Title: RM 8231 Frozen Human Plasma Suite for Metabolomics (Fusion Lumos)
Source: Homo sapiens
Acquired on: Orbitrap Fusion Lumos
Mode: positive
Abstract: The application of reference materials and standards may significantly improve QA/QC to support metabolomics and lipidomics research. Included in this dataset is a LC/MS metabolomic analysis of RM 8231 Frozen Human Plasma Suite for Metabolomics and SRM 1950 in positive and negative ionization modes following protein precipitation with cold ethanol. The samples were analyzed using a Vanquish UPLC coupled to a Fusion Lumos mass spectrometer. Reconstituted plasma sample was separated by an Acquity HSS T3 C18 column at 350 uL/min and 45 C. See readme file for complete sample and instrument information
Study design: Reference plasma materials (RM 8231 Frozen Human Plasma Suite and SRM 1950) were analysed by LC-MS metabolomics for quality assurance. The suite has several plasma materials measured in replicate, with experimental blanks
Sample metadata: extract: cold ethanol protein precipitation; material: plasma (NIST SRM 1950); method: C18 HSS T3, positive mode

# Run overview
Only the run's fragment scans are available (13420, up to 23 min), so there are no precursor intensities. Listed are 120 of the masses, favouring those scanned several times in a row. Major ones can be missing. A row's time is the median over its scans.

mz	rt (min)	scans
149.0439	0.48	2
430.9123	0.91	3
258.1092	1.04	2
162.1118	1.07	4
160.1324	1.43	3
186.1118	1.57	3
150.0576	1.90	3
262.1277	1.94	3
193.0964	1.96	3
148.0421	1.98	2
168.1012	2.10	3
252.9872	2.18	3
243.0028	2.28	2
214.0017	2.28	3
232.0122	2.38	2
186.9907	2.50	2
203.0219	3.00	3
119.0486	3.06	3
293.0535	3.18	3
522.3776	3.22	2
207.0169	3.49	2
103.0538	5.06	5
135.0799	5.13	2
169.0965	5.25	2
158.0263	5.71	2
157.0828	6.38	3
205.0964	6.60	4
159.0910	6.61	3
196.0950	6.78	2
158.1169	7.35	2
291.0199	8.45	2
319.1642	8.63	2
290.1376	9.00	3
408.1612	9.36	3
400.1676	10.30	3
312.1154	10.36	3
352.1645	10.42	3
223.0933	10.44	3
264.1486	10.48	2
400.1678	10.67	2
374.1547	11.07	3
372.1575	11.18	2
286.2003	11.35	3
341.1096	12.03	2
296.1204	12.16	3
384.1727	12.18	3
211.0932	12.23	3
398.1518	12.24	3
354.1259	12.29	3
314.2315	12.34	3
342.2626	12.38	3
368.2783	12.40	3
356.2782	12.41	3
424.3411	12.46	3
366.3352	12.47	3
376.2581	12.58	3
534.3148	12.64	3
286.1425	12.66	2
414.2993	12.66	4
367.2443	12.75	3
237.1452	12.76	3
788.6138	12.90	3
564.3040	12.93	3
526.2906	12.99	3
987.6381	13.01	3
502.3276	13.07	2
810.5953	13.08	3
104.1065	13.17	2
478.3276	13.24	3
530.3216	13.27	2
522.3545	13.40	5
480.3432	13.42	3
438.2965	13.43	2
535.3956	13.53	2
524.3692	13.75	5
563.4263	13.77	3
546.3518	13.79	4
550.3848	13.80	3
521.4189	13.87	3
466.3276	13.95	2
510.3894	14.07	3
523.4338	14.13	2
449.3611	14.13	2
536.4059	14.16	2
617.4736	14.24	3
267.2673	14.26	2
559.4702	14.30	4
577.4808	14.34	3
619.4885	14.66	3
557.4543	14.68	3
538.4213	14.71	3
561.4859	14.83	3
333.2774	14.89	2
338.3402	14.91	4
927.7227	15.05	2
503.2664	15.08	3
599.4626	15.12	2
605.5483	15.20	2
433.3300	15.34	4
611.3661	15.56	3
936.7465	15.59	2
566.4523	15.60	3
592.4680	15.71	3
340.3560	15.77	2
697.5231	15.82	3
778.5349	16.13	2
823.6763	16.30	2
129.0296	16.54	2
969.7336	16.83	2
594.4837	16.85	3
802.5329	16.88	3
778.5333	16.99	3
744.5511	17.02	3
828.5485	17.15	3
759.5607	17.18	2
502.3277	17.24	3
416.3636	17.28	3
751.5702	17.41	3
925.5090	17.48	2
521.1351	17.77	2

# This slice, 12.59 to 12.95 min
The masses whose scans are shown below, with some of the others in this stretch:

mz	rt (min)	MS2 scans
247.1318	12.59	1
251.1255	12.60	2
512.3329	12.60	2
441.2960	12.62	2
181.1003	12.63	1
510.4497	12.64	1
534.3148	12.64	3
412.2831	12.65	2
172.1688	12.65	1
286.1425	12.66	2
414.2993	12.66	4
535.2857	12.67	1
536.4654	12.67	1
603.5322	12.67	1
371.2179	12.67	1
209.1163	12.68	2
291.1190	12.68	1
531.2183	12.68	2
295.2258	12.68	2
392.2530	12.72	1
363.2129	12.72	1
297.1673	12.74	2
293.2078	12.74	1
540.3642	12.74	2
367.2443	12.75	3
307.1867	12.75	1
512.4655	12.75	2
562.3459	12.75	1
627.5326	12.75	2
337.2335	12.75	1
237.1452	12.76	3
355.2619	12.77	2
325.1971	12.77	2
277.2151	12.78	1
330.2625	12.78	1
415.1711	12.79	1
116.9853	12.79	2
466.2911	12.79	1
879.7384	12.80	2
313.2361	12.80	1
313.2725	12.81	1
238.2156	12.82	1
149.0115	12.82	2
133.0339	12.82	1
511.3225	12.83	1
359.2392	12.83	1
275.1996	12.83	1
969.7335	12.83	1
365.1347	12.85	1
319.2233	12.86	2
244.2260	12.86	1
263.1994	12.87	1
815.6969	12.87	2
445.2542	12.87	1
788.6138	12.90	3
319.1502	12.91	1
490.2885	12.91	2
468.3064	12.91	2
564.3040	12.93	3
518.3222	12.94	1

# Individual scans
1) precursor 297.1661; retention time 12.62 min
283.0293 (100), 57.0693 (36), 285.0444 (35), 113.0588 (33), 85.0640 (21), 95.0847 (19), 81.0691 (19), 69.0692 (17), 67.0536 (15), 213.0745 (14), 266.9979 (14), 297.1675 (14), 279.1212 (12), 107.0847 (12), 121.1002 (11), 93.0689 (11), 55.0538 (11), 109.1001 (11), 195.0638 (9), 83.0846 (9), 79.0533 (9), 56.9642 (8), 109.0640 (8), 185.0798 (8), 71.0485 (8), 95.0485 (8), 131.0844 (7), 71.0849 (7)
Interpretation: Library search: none. Formula: undetermined. Fragments with one fitting formula: 131.0844 C10H11+, 121.1002 C9H13+, 113.0588 C6H9O2+, 109.1001 C8H13+, 107.0847 C8H11+, 95.0847 C7H11+, 95.0485 C6H7O+, 93.0689 C7H9+, 85.0640 C5H9O+, 83.0846 C6H11+, 81.0691 C6H9+, 79.0533 C6H7+, 71.0849 C5H11+, 71.0485 C4H7O+, 69.0692 C5H9+, 67.0536 C5H7+, 57.0693 C4H9+, 55.0538 C4H7+.

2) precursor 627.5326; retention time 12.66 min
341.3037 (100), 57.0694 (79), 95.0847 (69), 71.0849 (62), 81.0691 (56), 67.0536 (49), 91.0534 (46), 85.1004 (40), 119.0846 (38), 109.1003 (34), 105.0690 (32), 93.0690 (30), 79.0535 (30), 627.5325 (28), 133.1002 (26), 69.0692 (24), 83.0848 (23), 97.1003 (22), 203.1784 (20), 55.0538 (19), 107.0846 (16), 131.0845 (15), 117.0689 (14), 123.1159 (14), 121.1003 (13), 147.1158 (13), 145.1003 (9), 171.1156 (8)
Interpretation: Best ion formula, uncertain: C41H71O4+. (p = 0.51).
Peaks:
- 55.0538: C4H7+
- 57.0694: C4H9+
- 67.0536: C5H7+
- 69.0692: C5H9+
- 71.0849: C5H11+
- 79.0535: C6H7+
- 81.0691: C6H9+
- 83.0848: C6H11+
- 85.1004: C6H13+
- 91.0534: C7H7+
- 93.0690: C7H9+
- 95.0847: C7H11+
- 97.1003: C7H13+
- 105.0690: C8H9+
- 107.0846: C8H11+
- 109.1003: C8H13+
- 117.0689: C9H9+
- 119.0846: C9H11+
- 121.1003: C9H13+
- 123.1159: C9H15+
- 131.0845: C10H11+
- 133.1002: C10H13+
- 145.1003: C11H13+
- 147.1158: C11H15+
- 171.1156: C13H15+
- 203.1784: C15H23+
- 341.3037: C21H41O3+
- 627.5325: precursor

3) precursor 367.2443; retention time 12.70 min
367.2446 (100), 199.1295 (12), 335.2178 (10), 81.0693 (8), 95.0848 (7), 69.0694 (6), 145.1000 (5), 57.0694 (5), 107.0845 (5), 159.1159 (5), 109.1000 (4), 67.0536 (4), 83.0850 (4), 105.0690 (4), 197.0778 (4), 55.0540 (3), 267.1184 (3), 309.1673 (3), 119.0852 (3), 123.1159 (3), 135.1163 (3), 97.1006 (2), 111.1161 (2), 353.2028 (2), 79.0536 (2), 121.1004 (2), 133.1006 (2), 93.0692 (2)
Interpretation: Best ion formula, uncertain: C19H36NaO5+. (p = 0.55).
Peaks:
- 55.0540: C4H7+
- 57.0694: C4H9+
- 67.0536: C5H7+
- 69.0694: C5H9+
- 79.0536: C6H7+
- 81.0693: C6H9+
- 83.0850: C6H11+
- 93.0692: C7H9+
- 95.0848: C7H11+
- 97.1006: C7H13+
- 105.0690: C8H9+
- 107.0845: C8H11+
- 109.1000: C8H13+
- 111.1161: C8H15+
- 119.0852: C9H11+
- 121.1004: C9H13+
- 123.1159: C9H15+
- 133.1006: C10H13+
- 135.1163: C10H15+
- 145.1000: C11H13+
- 159.1159: C12H15+
- 197.0778: C8H14NaO4+
- 199.1295: C9H20NaO3+
- 267.1184: C12H20NaO5+
- 335.2178: C18H32NaO4+ (CH4O lost)
- 367.2446: precursor

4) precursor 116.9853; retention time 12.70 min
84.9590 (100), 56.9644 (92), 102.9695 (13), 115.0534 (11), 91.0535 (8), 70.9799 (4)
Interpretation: Likely inorganic or metal-containing ion. (p = 0.80)

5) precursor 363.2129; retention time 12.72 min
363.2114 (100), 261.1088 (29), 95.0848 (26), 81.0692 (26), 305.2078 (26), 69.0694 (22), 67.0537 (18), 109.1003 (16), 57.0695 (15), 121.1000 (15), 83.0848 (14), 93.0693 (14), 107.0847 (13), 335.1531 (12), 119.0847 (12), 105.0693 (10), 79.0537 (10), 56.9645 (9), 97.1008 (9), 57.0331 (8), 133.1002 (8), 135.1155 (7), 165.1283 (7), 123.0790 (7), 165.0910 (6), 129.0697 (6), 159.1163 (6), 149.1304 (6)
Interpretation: Best ion formula, uncertain: C19H32NaO5+. Another ion of the same compound would help confirm this. (p = 0.87).
Peaks:
- 57.0331: C3H5O+
- 57.0695: C4H9+
- 67.0537: C5H7+
- 69.0694: C5H9+
- 79.0537: C6H7+
- 81.0692: C6H9+
- 83.0848: C6H11+
- 93.0693: C7H9+
- 95.0848: C7H11+
- 97.1008: C7H13+
- 105.0693: C8H9+
- 107.0847: C8H11+
- 109.1003: C8H13+
- 119.0847: C9H11+
- 121.1000: C9H13+
- 123.0790: C8H11O+
- 129.0697: C10H9+
- 133.1002: C10H13+
- 135.1155: C10H15+
- 159.1163: C12H15+
- 261.1088: C13H18NaO4+
- 363.2114: precursor

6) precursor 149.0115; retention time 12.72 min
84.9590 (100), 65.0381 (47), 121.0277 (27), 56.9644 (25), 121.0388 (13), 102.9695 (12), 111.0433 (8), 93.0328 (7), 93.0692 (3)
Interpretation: Probably not a sample metabolite as such: calcium adduct ion, CaC3H9O4+. A better scan would help confirm this. (p = 0.94)

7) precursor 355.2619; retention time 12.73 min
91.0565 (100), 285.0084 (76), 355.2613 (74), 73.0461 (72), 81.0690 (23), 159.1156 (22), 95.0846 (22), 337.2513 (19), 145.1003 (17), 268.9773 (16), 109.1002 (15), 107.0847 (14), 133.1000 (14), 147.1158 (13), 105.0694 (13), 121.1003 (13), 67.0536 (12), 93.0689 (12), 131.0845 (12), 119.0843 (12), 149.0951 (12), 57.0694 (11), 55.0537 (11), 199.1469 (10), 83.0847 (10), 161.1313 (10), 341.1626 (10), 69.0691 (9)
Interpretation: Ion C24H35O2+, likely [M+H-2H2O]+ of C24H38O4; structure open. (p = 0.93). Likely class: Steroids and steroid derivatives. A better scan would help confirm this.
Possible structures for C24H38O4 [M+H-2H2O]+ (probability):
- Apocholic acid, CC(CCC(=O)O)C1CCC2=C3CCC4CC(O)CCC4(C)C3CC(O)C21C: 0.33
- CC(CCC(=O)O)C1CCC2C3C(O)CC4CCC=CC4(C)C3CC(O)C12C: 0.10
- none of these: 0.57
Peaks:
- 55.0537: C4H7+
- 57.0694: C4H9+
- 67.0536: C5H7+
- 69.0691: C5H9+
- 81.0690: C6H9+
- 83.0847: C6H11+
- 93.0689: C7H9+
- 95.0846: C7H11+
- 105.0694: C8H9+
- 107.0847: C8H11+
- 109.1002: C8H13+
- 119.0843: C9H11+
- 121.1003: C9H13+
- 131.0845: C10H11+
- 133.1000: C10H13+
- 145.1003: C11H13+
- 147.1158: C11H15+
- 149.0951: C10H13O+
- 159.1156: C12H15+
- 161.1313: C12H17+
- 199.1469: C15H19+
- 337.2513: C24H33O+ (H2O lost)
- 355.2613: precursor

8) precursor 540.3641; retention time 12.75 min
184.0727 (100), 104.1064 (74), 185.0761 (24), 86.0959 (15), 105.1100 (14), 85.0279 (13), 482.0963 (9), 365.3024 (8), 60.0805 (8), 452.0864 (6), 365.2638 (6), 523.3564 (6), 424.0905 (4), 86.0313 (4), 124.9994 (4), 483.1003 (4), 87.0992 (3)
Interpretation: Tentatively the lipid LPC 18:0;O (C26H54NO8P, [M+H]+). (p = 0.81).
Peaks:
- 60.0805: C3H10N+
- 85.0279: C4H5O2+
- 86.0959: C5H12N+
- 104.1064: C5H14NO+
- 184.0727: C5H15NO4P+
- 365.3024: C23H41O3+

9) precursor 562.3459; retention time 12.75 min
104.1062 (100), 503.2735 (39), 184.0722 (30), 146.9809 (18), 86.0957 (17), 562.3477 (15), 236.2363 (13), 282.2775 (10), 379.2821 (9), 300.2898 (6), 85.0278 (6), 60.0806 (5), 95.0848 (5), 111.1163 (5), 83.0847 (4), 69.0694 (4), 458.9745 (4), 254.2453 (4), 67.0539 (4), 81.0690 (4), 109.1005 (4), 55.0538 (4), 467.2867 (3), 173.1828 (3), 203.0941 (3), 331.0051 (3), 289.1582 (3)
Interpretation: Elutes with scan 8, and together they fit one molecule, C26H54NO8P, as [M+H]+ there and [M+Na]+ here. Tentatively the lipid LPC 18:0;O (C26H54NO8P, [M+Na]+). (p = 0.84).
Peaks:
- 60.0806: C3H10N+
- 67.0539: C5H7+
- 69.0694: C5H9+
- 83.0847: C6H11+
- 85.0278: C4H5O2+
- 86.0957: C5H12N+
- 95.0848: C7H11+
- 104.1062: C5H14NO+
- 111.1163: C8H15+
- 146.9809: C2H5NaO4P+
- 236.2363: C16H30N+
- 254.2453: C16H32NO+
- 282.2775: C18H36NO+
- 379.2821: C23H39O4+
- 562.3477: precursor

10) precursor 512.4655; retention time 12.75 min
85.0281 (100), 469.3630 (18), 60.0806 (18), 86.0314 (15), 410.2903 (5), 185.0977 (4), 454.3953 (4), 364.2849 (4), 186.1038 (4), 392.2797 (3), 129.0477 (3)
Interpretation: Ion formula C31H62NO4+; adduct and structure open. (p = 0.97). Likely class: Fatty Acyls. A better scan would help confirm this.
Peaks:
- 60.0806: C3H10N+
- 85.0281: C4H5O2+

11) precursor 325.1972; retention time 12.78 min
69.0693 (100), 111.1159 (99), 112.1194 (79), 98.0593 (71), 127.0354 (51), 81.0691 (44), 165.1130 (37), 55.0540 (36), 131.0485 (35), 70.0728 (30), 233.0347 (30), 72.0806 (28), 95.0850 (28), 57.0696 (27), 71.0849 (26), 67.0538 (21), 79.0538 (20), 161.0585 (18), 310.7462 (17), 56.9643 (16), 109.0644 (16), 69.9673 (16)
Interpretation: Ion C16H30NaO5+, likely [M+Na]+ of C16H30O5; structure open. (p = 0.92). Likely class: Carboxylic acids and derivatives. A better scan would help confirm this.
Peaks:
- 55.0540: C4H7+
- 57.0696: C4H9+
- 67.0538: C5H7+
- 69.0693: C5H9+
- 71.0849: C5H11+
- 79.0538: C6H7+
- 81.0691: C6H9+
- 95.0850: C7H11+
- 109.0644: C7H9O+
- 111.1159: C8H15+
- 127.0354: C4H8NaO3+
- 131.0485: C9H7O+

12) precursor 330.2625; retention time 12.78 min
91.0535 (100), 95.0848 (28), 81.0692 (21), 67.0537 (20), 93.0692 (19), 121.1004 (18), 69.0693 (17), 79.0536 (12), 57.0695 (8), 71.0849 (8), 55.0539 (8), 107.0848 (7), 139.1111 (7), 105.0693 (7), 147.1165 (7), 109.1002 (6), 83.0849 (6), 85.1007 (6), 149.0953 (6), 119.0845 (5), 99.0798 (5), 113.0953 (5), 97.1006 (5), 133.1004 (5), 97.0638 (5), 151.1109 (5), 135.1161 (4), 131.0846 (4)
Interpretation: Tentatively the lipid FA 18:2;O2 (C18H32O4, [M+NH4]+). (p = 0.52).
Peaks:
- 55.0539: C4H7+
- 57.0695: C4H9+
- 67.0537: C5H7+
- 69.0693: C5H9+
- 71.0849: C5H11+
- 79.0536: C6H7+
- 81.0692: C6H9+
- 83.0849: C6H11+
- 85.1007: C6H13+
- 91.0535: C7H7+
- 93.0692: C7H9+
- 95.0848: C7H11+
- 97.0638: C6H9O+
- 97.1006: C7H13+
- 99.0798: C6H11O+
- 105.0693: C8H9+
- 107.0848: C8H11+
- 109.1002: C8H13+
- 113.0953: C7H13O+
- 119.0845: C9H11+
- 121.1004: C9H13+
- 131.0846: C10H11+
- 133.1004: C10H13+
- 135.1161: C10H15+
- 139.1111: C9H15O+
- 147.1165: C11H15+
- 149.0953: C10H13O+
- 151.1109: C10H15O+

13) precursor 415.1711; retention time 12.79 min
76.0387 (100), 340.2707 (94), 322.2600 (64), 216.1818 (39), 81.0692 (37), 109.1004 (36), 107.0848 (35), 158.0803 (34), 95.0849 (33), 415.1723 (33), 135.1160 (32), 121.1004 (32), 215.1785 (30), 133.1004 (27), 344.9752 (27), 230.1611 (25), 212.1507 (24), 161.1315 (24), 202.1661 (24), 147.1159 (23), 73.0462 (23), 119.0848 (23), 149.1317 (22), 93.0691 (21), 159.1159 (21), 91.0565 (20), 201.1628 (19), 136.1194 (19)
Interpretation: Best ion formula, uncertain: C21H28NaO7+.

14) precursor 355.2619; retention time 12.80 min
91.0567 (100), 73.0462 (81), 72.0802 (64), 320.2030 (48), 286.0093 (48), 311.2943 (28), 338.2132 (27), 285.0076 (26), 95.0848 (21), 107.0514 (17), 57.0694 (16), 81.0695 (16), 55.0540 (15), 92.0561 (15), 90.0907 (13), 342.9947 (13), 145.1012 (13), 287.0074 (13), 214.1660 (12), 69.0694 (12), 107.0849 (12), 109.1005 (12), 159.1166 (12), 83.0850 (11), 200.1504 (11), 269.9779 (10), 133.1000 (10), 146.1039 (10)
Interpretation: Ion formula C24H35O2+; adduct and structure open. A better scan would help confirm this. Much of the strong signal is not assigned to this ion.

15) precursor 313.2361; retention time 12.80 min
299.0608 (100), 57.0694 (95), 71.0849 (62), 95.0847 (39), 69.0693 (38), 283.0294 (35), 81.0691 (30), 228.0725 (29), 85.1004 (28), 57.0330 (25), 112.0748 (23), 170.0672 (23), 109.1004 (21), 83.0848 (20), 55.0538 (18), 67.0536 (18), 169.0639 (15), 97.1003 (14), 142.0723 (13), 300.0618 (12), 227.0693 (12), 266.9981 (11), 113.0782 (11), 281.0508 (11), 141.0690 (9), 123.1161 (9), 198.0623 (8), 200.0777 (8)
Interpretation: Elutes with scan 12, and the two masses fit one molecule, C18H32O4, as [M+NH4]+ there and [M+H]+ here. Without that clue: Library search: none. Formula: undetermined. Fragments with one fitting formula: 123.1161 C9H15+, 112.0748 C6H10NO+, 109.1004 C8H13+, 97.1003 C7H13+, 95.0847 C7H11+, 85.1004 C6H13+, 83.0848 C6H11+, 81.0691 C6H9+, 71.0849 C5H11+, 69.0693 C5H9+, 67.0536 C5H7+, 57.0694 C4H9+, 57.0330 C3H5O+, 55.0538 C4H7+.

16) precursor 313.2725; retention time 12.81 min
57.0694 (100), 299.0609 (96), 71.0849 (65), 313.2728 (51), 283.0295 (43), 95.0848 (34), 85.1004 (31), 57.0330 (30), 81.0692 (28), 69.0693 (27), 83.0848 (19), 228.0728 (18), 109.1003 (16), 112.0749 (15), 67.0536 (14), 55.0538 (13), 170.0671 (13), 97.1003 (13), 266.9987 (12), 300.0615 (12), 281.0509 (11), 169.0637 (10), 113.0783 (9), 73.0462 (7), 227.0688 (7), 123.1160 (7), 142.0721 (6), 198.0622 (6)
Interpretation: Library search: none. Formula: undetermined. Fragments with one fitting formula: 123.1160 C9H15+, 112.0749 C6H10NO+, 109.1003 C8H13+, 97.1003 C7H13+, 95.0848 C7H11+, 85.1004 C6H13+, 83.0848 C6H11+, 81.0692 C6H9+, 71.0849 C5H11+, 69.0693 C5H9+, 67.0536 C5H7+, 57.0694 C4H9+, 57.0330 C3H5O+, 55.0538 C4H7+.

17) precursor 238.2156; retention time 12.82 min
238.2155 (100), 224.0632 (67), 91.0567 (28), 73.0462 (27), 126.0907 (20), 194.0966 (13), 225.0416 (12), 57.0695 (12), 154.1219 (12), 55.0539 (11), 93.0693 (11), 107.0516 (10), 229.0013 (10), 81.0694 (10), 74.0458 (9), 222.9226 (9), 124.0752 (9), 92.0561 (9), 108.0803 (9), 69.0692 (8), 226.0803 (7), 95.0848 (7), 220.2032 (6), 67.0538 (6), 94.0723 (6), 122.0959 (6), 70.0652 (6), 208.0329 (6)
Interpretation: Best ion formula, uncertain: C15H28NO+.

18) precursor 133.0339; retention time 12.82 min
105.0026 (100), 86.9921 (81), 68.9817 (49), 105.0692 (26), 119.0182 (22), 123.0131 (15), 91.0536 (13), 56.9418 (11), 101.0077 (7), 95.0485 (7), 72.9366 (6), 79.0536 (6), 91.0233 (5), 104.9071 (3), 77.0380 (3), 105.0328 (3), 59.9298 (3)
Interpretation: Probably not a sample metabolite as such: magnesium adduct ion, MgC3H9O4+. (p = 0.97)

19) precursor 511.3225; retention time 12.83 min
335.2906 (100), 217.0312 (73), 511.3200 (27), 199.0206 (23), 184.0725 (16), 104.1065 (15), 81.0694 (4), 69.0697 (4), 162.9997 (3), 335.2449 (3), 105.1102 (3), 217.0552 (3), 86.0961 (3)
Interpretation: Best ion formula, uncertain: C26H48NaO8+. (p = 0.65).
Peaks:
- 81.0694: C6H9+
- 199.0206: C6H8NaO6+
- 217.0312: C6H10NaO7+
- 335.2906: C20H40NaO2+
- 511.3200: precursor

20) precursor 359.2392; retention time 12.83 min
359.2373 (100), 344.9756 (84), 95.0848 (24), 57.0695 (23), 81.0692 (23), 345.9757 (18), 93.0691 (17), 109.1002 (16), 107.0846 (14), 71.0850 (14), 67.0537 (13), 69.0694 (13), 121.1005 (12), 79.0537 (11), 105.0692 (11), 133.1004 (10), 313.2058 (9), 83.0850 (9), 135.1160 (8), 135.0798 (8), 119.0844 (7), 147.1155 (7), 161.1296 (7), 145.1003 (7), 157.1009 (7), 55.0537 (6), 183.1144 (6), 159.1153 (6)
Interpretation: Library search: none. Formula: undetermined. Fragments with one fitting formula: 159.1153 C12H15+, 147.1155 C11H15+, 145.1003 C11H13+, 135.1160 C10H15+, 135.0798 C9H11O+, 133.1004 C10H13+, 121.1005 C9H13+, 119.0844 C9H11+, 109.1002 C8H13+, 107.0846 C8H11+, 105.0692 C8H9+, 95.0848 C7H11+, 93.0691 C7H9+, 83.0850 C6H11+, 81.0692 C6H9+, 79.0537 C6H7+, 71.0850 C5H11+, 69.0694 C5H9+, 67.0537 C5H7+, 57.0695 C4H9+, 55.0537 C4H7+.

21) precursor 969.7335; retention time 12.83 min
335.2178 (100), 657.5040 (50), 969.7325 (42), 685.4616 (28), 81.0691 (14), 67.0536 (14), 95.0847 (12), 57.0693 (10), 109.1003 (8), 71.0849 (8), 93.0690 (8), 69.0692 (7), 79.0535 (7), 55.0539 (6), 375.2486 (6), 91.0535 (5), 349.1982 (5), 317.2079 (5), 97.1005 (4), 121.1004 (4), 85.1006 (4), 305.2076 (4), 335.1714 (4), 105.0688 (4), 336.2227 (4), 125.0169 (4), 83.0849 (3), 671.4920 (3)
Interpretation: Best ion formula, uncertain: C57H102NaO10+.
Peaks:
- 55.0539: C4H7+
- 57.0693: C4H9+
- 67.0536: C5H7+
- 69.0692: C5H9+
- 71.0849: C5H11+
- 79.0535: C6H7+
- 81.0691: C6H9+
- 91.0535: C7H7+
- 93.0690: C7H9+
- 95.0847: C7H11+
- 109.1003: C8H13+
- 317.2079: C20H29O3+
- 335.2178: C18H32NaO4+
- 349.1982: C20H29O5+
- 375.2486: C21H36NaO4+
- 685.4616: C39H66NaO8+
- 969.7325: precursor

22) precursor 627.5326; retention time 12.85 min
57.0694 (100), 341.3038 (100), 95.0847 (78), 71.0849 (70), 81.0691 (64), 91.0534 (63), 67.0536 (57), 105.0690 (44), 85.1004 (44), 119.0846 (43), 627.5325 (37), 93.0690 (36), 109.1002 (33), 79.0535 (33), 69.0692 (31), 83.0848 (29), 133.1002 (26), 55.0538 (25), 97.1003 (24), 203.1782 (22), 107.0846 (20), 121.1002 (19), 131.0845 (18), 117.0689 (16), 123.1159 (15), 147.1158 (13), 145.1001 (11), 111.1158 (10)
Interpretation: Best ion formula, uncertain: C41H71O4+. (p = 0.51).
Peaks:
- 55.0538: C4H7+
- 57.0694: C4H9+
- 67.0536: C5H7+
- 69.0692: C5H9+
- 71.0849: C5H11+
- 79.0535: C6H7+
- 81.0691: C6H9+
- 83.0848: C6H11+
- 85.1004: C6H13+
- 91.0534: C7H7+
- 93.0690: C7H9+
- 95.0847: C7H11+
- 97.1003: C7H13+
- 105.0690: C8H9+
- 107.0846: C8H11+
- 109.1002: C8H13+
- 111.1158: C8H15+
- 117.0689: C9H9+
- 119.0846: C9H11+
- 121.1002: C9H13+
- 123.1159: C9H15+
- 131.0845: C10H11+
- 133.1002: C10H13+
- 145.1001: C11H13+
- 147.1158: C11H15+
- 203.1782: C15H23+
- 341.3038: C21H41O3+
- 627.5325: precursor

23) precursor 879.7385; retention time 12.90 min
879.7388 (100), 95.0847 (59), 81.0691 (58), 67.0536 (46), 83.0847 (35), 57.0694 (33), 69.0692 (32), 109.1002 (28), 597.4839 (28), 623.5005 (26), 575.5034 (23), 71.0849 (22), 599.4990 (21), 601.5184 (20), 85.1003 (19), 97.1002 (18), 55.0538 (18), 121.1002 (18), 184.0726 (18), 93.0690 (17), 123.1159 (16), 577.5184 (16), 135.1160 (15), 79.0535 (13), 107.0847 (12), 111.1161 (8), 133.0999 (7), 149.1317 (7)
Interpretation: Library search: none. Formula: undetermined. Fragments with one fitting formula: 149.1317 C11H17+, 135.1160 C10H15+, 133.0999 C10H13+, 123.1159 C9H15+, 121.1002 C9H13+, 111.1161 C8H15+, 109.1002 C8H13+, 107.0847 C8H11+, 97.1002 C7H13+, 95.0847 C7H11+, 93.0690 C7H9+, 85.1003 C6H13+, 83.0847 C6H11+, 81.0691 C6H9+, 79.0535 C6H7+, 71.0849 C5H11+, 69.0692 C5H9+, 67.0536 C5H7+, 57.0694 C4H9+, 55.0538 C4H7+.

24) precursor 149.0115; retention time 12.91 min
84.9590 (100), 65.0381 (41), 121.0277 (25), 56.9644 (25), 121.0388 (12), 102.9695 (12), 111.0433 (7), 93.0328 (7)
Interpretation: Probably not a sample metabolite as such: calcium adduct ion, CaC3H9O4+. A better scan would help confirm this. (p = 0.94)

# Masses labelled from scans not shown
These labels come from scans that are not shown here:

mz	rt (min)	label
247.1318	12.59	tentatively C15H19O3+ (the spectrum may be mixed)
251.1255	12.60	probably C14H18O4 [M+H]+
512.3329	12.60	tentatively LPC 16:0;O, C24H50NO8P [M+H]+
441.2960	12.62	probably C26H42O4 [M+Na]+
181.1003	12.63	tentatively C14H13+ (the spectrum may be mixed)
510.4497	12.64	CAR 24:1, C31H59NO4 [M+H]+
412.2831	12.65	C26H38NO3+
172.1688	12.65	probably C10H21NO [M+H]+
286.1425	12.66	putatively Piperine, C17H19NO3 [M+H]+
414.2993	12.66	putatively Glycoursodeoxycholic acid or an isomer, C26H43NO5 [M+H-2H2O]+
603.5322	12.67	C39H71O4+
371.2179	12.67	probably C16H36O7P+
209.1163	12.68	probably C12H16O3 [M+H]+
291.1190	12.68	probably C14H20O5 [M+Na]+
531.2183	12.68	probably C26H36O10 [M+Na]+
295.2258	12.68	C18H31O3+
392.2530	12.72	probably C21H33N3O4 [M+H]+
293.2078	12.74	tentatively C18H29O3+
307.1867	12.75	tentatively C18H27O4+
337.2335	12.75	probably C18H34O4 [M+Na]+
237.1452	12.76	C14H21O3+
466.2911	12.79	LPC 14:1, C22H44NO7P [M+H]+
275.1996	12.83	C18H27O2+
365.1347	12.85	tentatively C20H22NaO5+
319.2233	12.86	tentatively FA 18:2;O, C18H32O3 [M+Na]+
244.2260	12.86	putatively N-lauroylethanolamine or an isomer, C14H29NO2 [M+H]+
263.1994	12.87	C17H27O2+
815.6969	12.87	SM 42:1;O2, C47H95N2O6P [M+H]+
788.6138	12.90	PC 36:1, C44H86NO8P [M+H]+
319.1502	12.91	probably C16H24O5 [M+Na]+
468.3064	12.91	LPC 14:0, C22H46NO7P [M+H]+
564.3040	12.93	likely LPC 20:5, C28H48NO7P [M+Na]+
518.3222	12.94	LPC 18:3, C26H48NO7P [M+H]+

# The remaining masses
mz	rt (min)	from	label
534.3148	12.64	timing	probably [M+Na]+ of the molecule that gives 512.3329 (tentatively LPC 16:0;O)
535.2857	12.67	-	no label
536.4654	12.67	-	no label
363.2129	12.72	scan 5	tentatively C19H32NaO5+
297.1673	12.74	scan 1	no label
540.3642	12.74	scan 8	tentatively LPC 18:0;O, C26H54NO8P [M+H]+
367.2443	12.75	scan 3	tentatively C19H36NaO5+
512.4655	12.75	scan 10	probably C31H62NO4+
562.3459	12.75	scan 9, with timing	probably [M+Na]+ of the molecule that gives 540.3642 (tentatively LPC 18:0;O)
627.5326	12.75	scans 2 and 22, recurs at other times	tentatively C41H71O4+ (perhaps background, or a peak's tail)
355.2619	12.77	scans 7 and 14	probably C24H38O4 [M+H-2H2O]+
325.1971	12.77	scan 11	probably C16H30O5 [M+Na]+
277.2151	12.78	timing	probably [M+H-2H2O]+ of the molecule that gives 330.2625 (tentatively FA 18:2;O2)
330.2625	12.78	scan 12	tentatively FA 18:2;O2, C18H32O4 [M+NH4]+
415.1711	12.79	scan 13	tentatively C21H28NaO7+
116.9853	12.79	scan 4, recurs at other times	probably an inorganic or metal-containing ion (perhaps background, or a peak's tail)
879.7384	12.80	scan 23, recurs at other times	no label (perhaps background, or a peak's tail)
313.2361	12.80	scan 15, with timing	probably [M+H]+ of the molecule that gives 330.2625 (tentatively FA 18:2;O2)
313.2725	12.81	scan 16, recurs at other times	no label (perhaps background, or a peak's tail)
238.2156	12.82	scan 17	tentatively C15H28NO+
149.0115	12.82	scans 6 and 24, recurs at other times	probably a calcium adduct ion (perhaps background, or a peak's tail)
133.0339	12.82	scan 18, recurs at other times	probably a magnesium adduct ion (perhaps background, or a peak's tail)
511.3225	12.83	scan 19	tentatively C26H48NaO8+
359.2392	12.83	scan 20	no label
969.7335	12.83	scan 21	tentatively C57H102NaO10+
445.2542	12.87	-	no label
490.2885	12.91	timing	probably [M+Na]+ of the molecule that gives 468.3064 (LPC 14:0)

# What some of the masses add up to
- At 12.60 min, 2 masses probably come from one molecule, tentatively LPC 16:0;O (C24H50NO8P): 512.3329 [M+H]+ and 534.3148 [M+Na]+.
- At 12.74 min, 2 masses probably come from one molecule, tentatively LPC 18:0;O (C26H54NO8P): 540.3642 [M+H]+ and 562.3459 [M+Na]+.
- At 12.78 min, 3 masses probably come from one molecule, tentatively FA 18:2;O2 (C18H32O4): 330.2625 [M+NH4]+, 313.2361 [M+H]+ and 277.2151 [M+H-2H2O]+.
- At 12.91 min, 2 masses probably come from one molecule, LPC 14:0 (C22H46NO7P): 468.3064 [M+H]+ and 490.2885 [M+Na]+.